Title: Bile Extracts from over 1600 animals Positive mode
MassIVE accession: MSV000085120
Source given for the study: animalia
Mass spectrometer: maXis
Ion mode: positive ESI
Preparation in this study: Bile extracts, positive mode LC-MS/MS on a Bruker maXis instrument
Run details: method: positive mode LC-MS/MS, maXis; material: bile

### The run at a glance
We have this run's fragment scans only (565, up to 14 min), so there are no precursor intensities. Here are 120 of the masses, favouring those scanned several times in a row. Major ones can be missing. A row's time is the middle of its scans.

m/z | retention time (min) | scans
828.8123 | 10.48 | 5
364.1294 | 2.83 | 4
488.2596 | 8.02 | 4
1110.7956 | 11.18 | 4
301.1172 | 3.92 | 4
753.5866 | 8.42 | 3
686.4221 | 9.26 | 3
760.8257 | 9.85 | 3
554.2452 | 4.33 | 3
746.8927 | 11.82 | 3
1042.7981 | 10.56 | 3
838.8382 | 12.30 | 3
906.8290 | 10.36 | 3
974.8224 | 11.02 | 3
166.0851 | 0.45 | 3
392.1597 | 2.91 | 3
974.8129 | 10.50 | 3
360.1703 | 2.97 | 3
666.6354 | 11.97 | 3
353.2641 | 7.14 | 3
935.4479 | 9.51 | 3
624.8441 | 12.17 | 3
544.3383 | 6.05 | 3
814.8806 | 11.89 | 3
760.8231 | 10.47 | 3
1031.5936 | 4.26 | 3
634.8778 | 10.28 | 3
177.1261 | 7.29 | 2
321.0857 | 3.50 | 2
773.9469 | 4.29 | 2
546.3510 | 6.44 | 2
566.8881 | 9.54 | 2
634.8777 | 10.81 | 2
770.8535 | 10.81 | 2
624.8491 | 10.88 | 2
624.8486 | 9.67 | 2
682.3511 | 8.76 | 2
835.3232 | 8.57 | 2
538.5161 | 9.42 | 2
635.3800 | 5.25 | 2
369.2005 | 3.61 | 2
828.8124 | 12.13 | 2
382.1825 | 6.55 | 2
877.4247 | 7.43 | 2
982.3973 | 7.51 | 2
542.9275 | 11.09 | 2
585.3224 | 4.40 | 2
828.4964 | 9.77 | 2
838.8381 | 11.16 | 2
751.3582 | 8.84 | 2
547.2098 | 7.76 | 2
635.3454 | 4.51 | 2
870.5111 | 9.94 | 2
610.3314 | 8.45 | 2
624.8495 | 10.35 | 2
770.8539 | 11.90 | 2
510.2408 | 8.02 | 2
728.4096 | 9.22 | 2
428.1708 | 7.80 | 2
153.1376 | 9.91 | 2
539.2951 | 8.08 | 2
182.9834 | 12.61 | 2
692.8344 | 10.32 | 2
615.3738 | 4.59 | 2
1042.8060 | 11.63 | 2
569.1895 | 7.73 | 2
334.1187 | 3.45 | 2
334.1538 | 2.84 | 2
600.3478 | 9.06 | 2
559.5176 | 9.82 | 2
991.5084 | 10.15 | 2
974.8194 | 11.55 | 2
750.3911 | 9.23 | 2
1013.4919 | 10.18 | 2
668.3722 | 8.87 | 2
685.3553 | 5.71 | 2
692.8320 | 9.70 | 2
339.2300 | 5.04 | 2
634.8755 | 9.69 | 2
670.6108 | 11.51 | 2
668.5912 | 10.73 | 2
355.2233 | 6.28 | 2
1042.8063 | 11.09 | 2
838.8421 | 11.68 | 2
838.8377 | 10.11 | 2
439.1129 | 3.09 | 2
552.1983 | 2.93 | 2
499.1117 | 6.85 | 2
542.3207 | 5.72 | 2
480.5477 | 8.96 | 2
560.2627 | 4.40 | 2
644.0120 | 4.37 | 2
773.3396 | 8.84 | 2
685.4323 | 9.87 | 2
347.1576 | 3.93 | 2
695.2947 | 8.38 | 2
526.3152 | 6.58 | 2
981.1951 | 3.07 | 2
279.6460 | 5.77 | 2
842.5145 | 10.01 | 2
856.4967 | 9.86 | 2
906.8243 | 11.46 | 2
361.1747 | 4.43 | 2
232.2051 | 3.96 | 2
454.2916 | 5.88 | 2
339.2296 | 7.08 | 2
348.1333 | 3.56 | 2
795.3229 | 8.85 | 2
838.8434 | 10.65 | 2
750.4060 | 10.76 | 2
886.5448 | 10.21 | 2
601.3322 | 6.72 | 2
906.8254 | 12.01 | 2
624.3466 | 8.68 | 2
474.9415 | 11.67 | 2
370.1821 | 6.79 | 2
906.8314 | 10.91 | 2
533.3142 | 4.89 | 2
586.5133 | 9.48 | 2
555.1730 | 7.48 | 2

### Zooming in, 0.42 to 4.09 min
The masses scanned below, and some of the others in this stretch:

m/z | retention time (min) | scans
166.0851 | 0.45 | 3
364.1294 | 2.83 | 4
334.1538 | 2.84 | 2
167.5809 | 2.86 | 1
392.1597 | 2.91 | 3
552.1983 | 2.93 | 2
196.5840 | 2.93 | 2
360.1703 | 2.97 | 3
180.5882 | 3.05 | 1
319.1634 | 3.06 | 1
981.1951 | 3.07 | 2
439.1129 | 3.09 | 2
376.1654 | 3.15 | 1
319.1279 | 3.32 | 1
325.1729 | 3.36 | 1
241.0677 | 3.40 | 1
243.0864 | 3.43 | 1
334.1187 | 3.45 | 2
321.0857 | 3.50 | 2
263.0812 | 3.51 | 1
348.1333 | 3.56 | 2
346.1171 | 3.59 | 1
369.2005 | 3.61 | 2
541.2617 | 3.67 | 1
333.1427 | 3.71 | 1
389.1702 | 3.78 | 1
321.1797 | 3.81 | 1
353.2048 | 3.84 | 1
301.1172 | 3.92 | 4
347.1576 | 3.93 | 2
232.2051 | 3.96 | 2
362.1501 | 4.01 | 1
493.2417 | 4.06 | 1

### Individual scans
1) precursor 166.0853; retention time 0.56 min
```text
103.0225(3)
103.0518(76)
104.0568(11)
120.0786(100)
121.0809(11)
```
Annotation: Ion formula probably C9H12NO2+. This scan alone may not settle the call.

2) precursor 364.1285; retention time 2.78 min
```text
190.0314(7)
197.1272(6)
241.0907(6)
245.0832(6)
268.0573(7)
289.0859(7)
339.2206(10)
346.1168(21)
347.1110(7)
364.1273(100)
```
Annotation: Ion formula probably C20H18N3O4+.

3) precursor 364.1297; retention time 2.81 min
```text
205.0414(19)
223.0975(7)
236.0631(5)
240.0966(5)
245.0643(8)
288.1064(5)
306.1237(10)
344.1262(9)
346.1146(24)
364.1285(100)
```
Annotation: Ion formula probably C17H19FN3O5+. This scan alone may not settle the call.

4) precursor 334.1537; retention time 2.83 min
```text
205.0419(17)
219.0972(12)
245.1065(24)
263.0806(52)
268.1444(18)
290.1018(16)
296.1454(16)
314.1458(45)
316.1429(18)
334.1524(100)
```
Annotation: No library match. No formula scored well. Precursor loses H2O to 316.1429, HF to 314.1458.

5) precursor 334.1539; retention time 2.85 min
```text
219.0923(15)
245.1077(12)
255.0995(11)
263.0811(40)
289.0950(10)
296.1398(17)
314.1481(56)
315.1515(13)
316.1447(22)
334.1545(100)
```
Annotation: Likely formula C17H20FN3O3 ([M+H]+, ion C17H21FN3O3+). Likely class: Quinolines and derivatives.
Annotated peaks:
- 334.1545 C17H21FN3O3+ precursor
- 316.1447 C17H19FN3O2+
- 314.1481 C17H20N3O3+
- 263.0811 C13H12FN2O3+
- 219.0923 C12H12FN2O+
Possible structures for C17H20FN3O3 [M+H]+ (probability):
- 50% CCNCCNc1cc2c(cc1F)c(=O)c(C(=O)O)cn2C1CC1
- 3% Cc1c(F)c(NCC(C)N)cc2c1c(=O)c(C(=O)O)cn2C1CC1
- 47% not listed

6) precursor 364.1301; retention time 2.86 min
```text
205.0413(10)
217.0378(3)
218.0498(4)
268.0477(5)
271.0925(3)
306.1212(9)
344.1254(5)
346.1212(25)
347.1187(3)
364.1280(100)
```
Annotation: Ion formula probably C17H19FN3O5+. This scan alone may not settle the call.

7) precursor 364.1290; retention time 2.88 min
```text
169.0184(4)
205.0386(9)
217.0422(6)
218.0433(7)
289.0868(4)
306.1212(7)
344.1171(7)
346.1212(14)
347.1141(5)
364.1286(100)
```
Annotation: Composition C17H19FN3O5+; not identified further. This scan alone may not settle the call.

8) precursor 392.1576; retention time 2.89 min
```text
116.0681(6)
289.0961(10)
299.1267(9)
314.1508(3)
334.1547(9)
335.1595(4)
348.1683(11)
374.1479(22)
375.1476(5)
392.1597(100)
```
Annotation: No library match. No formula scored well. Precursor loses H2O to 374.1479, CO2 to 348.1683.

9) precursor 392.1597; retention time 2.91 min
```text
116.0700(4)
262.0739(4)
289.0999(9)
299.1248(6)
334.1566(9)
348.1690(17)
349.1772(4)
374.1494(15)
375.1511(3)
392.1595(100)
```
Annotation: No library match. No formula scored well. Precursor loses H2O to 374.1494, CO2 to 348.1690. Fragments with one fitting formula: 116.0700 C5H10NO2+.

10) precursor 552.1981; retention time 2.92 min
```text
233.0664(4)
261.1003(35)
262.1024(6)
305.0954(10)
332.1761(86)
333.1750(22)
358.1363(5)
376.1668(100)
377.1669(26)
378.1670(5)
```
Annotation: Ion formula probably C25H31FN3O10+. Likely class: Quinolines and derivatives.
Annotated peaks:
- 333.1750 C22H22FN2+
- 305.0954 C11H17N2O8+
- 261.1003 C17H13N2O+
Possible structures for C25H30FN3O10 [M+H]+ (probability):
- 13% CCN1CCN(c2c(F)cc3c(=O)c(C(=O)OC4OC(C(=O)O)C(O)C(O)C4O)cn4c3c2OCC4C)CC1 (in silico)
- 87% not listed

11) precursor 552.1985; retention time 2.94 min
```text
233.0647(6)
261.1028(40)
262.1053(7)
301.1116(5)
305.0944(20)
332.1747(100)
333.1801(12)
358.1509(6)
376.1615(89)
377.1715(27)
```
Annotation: Ion formula probably C25H31FN3O10+.
Possible structures for C25H30FN3O10 [M+H]+ (probability):
- 13% CCN1CCN(c2c(F)cc3c(=O)c(C(=O)OC4OC(C(=O)O)C(O)C(O)C4O)cn4c3c2OCC4C)CC1 (in silico)
- 87% not listed

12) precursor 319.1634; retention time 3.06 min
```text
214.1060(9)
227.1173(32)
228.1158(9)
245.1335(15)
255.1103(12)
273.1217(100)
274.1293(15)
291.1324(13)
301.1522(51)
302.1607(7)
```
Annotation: Likely formula C17H22N2O4 ([M+H]+, ion C17H23N2O4+).
Annotated peaks:
- 301.1522 C17H21N2O3+
- 291.1324 C15H19N2O4+
- 274.1293 C15H18N2O3+•
- 273.1217 C15H17N2O3+
- 227.1173 C14H15N2O+
- 214.1060 C10H16NO4+

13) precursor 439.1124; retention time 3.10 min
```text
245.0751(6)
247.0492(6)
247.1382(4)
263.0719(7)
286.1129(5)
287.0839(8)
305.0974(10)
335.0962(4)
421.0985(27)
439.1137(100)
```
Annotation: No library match. Ranked ion formulas (unconfirmed): C20H18F3N2O6+, score 0.21; C14H23N4O10S+, score 0.20.

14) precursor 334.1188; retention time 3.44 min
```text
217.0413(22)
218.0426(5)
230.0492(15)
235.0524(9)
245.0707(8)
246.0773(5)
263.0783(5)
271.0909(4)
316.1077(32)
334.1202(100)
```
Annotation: Likely formula C16H16FN3O4 ([M+H]+, ion C16H17FN3O4+). Likely class: Quinolines and derivatives. This scan alone may not settle the call.
Annotated peaks:
- 334.1202 C16H17FN3O4+ precursor
- 316.1077 C16H15FN3O3+
- 246.0773 C16H10N2O+•
- 217.0413 C11H6FN2O2+
Possible structures for C16H16FN3O4 [M+H]+ (probability):
- 15% O=CNCCNc1cc2c(cc1F)c(=O)c(C(=O)O)cn2C1CC1 (in silico)
- 7% CC1COc2c(N3CC(N)C3)c(F)cc3c(=O)c(C(=O)O)cn1c23
- 78% not listed

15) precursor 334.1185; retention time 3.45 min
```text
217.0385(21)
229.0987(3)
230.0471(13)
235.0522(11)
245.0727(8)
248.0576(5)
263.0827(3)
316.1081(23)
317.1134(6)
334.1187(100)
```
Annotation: Likely formula C16H16FN3O4 ([M+H]+, ion C16H17FN3O4+). Likely class: Quinolines and derivatives.
Annotated peaks:
- 334.1187 C16H17FN3O4+ precursor
- 316.1081 C16H15FN3O3+
- 263.0827 C13H12FN2O3+
- 229.0987 C10H14FN2O3+
Possible structures for C16H16FN3O4 [M+H]+ (probability):
- 11% O=CNCCNc1cc2c(cc1F)c(=O)c(C(=O)O)cn2C1CC1 (in silico)
- 4% CCn1cc(C(=O)O)c(=O)c2cc(F)c(N3CCNC(=O)C3)cc21
- 85% not listed

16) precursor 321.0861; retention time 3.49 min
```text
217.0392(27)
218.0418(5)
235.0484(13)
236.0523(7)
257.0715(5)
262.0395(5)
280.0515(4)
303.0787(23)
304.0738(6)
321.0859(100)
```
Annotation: Likely metal adduct ion.

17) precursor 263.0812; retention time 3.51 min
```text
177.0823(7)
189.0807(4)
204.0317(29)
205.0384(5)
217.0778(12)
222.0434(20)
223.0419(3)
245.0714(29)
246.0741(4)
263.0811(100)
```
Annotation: Likely formula C13H11FN2O3 ([M+H]+, ion C13H12FN2O3+). Likely class: Quinolines and derivatives.
Annotated peaks:
- 263.0811 C13H12FN2O3+ precursor
- 245.0714 C13H10FN2O2+
- 222.0434 C10H7FN2O3+•
- 204.0317 C10H5FN2O2+•
- 189.0807 C11H10FN2+
- 177.0823 C10H10FN2+
Possible structures for C13H11FN2O3 [M+H]+ (probability):
- 38% Nc1cc2c(cc1F)c(=O)c(C(=O)O)cn2C1CC1
- 62% not listed

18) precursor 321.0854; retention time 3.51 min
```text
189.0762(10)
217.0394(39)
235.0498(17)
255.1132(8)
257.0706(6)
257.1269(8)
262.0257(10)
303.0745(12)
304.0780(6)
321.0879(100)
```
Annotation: Ion formula probably C15H14FN2O5+. This scan alone may not settle the call.

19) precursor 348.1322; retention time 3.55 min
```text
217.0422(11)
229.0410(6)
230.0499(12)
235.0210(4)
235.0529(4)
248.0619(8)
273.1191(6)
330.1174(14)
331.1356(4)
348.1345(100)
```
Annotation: Ion formula probably C17H19FN3O4+. This scan alone may not settle the call.

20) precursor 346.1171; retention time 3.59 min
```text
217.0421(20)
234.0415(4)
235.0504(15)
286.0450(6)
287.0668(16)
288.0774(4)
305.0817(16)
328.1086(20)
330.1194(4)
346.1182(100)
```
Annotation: Ion formula probably C20H16N3O3+.

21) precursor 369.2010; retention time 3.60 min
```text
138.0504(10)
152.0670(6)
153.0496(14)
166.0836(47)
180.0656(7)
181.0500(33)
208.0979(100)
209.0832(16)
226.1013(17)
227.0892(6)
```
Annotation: Ion formula probably C21H30NaO4+. Another ion of the same compound would help confirm this. Much of the strong signal is not assigned to this ion.

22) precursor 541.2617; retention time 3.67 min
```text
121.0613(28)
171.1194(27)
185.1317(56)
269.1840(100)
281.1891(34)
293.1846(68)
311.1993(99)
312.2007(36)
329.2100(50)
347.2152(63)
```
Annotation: Composition C27H41O11+; not identified further. This scan alone may not settle the call. Much of the strong signal is not assigned to this ion.

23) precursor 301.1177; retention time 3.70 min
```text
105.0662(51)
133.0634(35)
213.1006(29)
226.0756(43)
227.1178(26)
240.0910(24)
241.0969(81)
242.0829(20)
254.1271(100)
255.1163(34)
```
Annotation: Likely formula C16H16N2O4 ([M+H]+, ion C16H17N2O4+).

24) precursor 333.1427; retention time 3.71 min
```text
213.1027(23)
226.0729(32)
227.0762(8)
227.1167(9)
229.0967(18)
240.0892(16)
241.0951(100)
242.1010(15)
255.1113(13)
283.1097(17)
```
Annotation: Ion formula probably C17H21N2O5+. Another ion of the same compound would help confirm this.
Annotated peaks:
- 255.1113 C15H15N2O2+
- 241.0951 C14H13N2O2+
- 240.0892 C14H12N2O2+•
- 229.0967 C13H13N2O2+
- 227.1167 C14H15N2O+
- 226.0729 C13H10N2O2+•
- 213.1027 C13H13N2O+

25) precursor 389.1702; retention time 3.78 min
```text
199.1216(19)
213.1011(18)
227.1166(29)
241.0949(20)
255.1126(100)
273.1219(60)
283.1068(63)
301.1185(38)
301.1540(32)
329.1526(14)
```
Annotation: Ion formula probably C20H25N2O6+.
Annotated peaks:
- 301.1540 C17H21N2O3+
- 301.1185 C16H17N2O4+
- 283.1068 C16H15N2O3+
- 273.1219 C15H17N2O3+
- 255.1126 C15H15N2O2+
- 241.0949 C14H13N2O2+
- 227.1166 C14H15N2O+
- 213.1011 C13H13N2O+
- 199.1216 C13H15N2+

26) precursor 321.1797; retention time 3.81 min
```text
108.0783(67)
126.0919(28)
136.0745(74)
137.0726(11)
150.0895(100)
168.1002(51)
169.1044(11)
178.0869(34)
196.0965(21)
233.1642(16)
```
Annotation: Ion formula probably C17H25N2O4+. This scan alone may not settle the call.

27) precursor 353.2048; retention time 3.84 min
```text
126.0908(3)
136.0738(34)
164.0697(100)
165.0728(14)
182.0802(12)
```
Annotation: Ion formula probably C18H29N2O5+.
Annotated peaks:
- 182.0802 C9H12NO3+
- 164.0697 C9H10NO2+

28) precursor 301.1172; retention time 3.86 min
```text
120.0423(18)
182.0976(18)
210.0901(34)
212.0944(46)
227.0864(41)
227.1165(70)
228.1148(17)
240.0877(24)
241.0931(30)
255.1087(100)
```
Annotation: Likely formula C16H16N2O4 ([M+H]+, ion C16H17N2O4+).

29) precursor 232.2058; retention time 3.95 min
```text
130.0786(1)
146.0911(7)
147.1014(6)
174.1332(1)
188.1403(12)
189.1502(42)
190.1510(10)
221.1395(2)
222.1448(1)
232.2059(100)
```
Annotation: Ion formula probably C16H26N+. The call may need more than this one scan.
Annotated peaks:
- 232.2059 C16H26N+ precursor
- 189.1502 C13H19N+•

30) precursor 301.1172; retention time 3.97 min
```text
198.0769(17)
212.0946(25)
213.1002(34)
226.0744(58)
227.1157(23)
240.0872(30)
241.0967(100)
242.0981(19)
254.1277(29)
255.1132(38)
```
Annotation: Likely formula C16H16N2O4 ([M+H]+, ion C16H17N2O4+). This scan alone may not settle the call.
Annotated peaks:
- 255.1132 C15H15N2O2+
- 241.0967 C14H13N2O2+
- 240.0872 C14H12N2O2+•
- 213.1002 C13H13N2O+
- 212.0946 C13H12N2O+•
- 198.0769 C12H10N2O+•

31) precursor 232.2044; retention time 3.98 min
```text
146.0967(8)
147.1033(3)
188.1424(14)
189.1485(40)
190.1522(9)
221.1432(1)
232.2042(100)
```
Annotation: Ion formula probably C16H26N+. The call may need more than this one scan.

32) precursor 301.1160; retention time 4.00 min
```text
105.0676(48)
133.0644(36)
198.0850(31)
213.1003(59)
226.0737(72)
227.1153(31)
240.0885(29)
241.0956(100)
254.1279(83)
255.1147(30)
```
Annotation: Ion formula probably C16H17N2O4+. This scan alone may not settle the call.

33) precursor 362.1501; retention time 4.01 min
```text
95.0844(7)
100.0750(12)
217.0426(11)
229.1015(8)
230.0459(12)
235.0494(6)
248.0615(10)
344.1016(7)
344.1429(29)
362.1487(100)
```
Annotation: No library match. No formula scored well. Fragments with one fitting formula: 95.0844 C7H11+.

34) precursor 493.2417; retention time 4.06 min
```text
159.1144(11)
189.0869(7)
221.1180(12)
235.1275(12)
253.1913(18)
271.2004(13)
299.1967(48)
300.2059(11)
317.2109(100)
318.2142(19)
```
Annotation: Ion formula probably C26H37O9+. This scan alone may not settle the call.

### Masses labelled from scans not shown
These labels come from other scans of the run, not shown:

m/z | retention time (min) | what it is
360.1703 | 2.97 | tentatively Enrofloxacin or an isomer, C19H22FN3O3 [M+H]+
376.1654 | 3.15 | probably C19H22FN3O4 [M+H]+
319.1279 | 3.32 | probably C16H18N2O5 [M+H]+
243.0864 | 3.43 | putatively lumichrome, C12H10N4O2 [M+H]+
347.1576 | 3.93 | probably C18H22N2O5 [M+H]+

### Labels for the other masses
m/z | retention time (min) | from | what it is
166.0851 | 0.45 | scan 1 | tentatively C9H12NO2+
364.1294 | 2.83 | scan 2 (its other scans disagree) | tentatively C20H18N3O4+
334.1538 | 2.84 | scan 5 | probably C17H20FN3O3 [M+H]+
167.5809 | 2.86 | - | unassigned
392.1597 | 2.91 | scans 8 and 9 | unassigned
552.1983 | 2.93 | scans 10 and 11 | tentatively C25H31FN3O10+
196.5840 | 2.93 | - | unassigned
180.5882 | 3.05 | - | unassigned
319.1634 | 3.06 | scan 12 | probably C17H22N2O4 [M+H]+
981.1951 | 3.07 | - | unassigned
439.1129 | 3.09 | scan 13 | unassigned
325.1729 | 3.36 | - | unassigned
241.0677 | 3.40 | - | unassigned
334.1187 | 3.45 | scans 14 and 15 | probably C16H16FN3O4 [M+H]+
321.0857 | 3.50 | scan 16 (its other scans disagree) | probably a metal adduct ion
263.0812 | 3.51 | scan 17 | probably C13H11FN2O3 [M+H]+
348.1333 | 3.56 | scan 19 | tentatively C17H19FN3O4+
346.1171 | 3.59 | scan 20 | tentatively C20H16N3O3+
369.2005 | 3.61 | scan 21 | tentatively C21H30NaO4+ (the spectrum may be mixed)
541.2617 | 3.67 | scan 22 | probably C27H41O11+ (the spectrum may be mixed)
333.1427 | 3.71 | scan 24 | tentatively C17H21N2O5+
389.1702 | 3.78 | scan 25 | tentatively C20H25N2O6+
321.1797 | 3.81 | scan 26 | tentatively C17H25N2O4+
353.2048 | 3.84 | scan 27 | tentatively C18H29N2O5+
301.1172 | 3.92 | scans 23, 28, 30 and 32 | probably C16H16N2O4 [M+H]+
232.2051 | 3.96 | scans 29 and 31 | tentatively C16H26N+
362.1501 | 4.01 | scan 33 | unassigned
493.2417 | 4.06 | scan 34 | tentatively C26H37O9+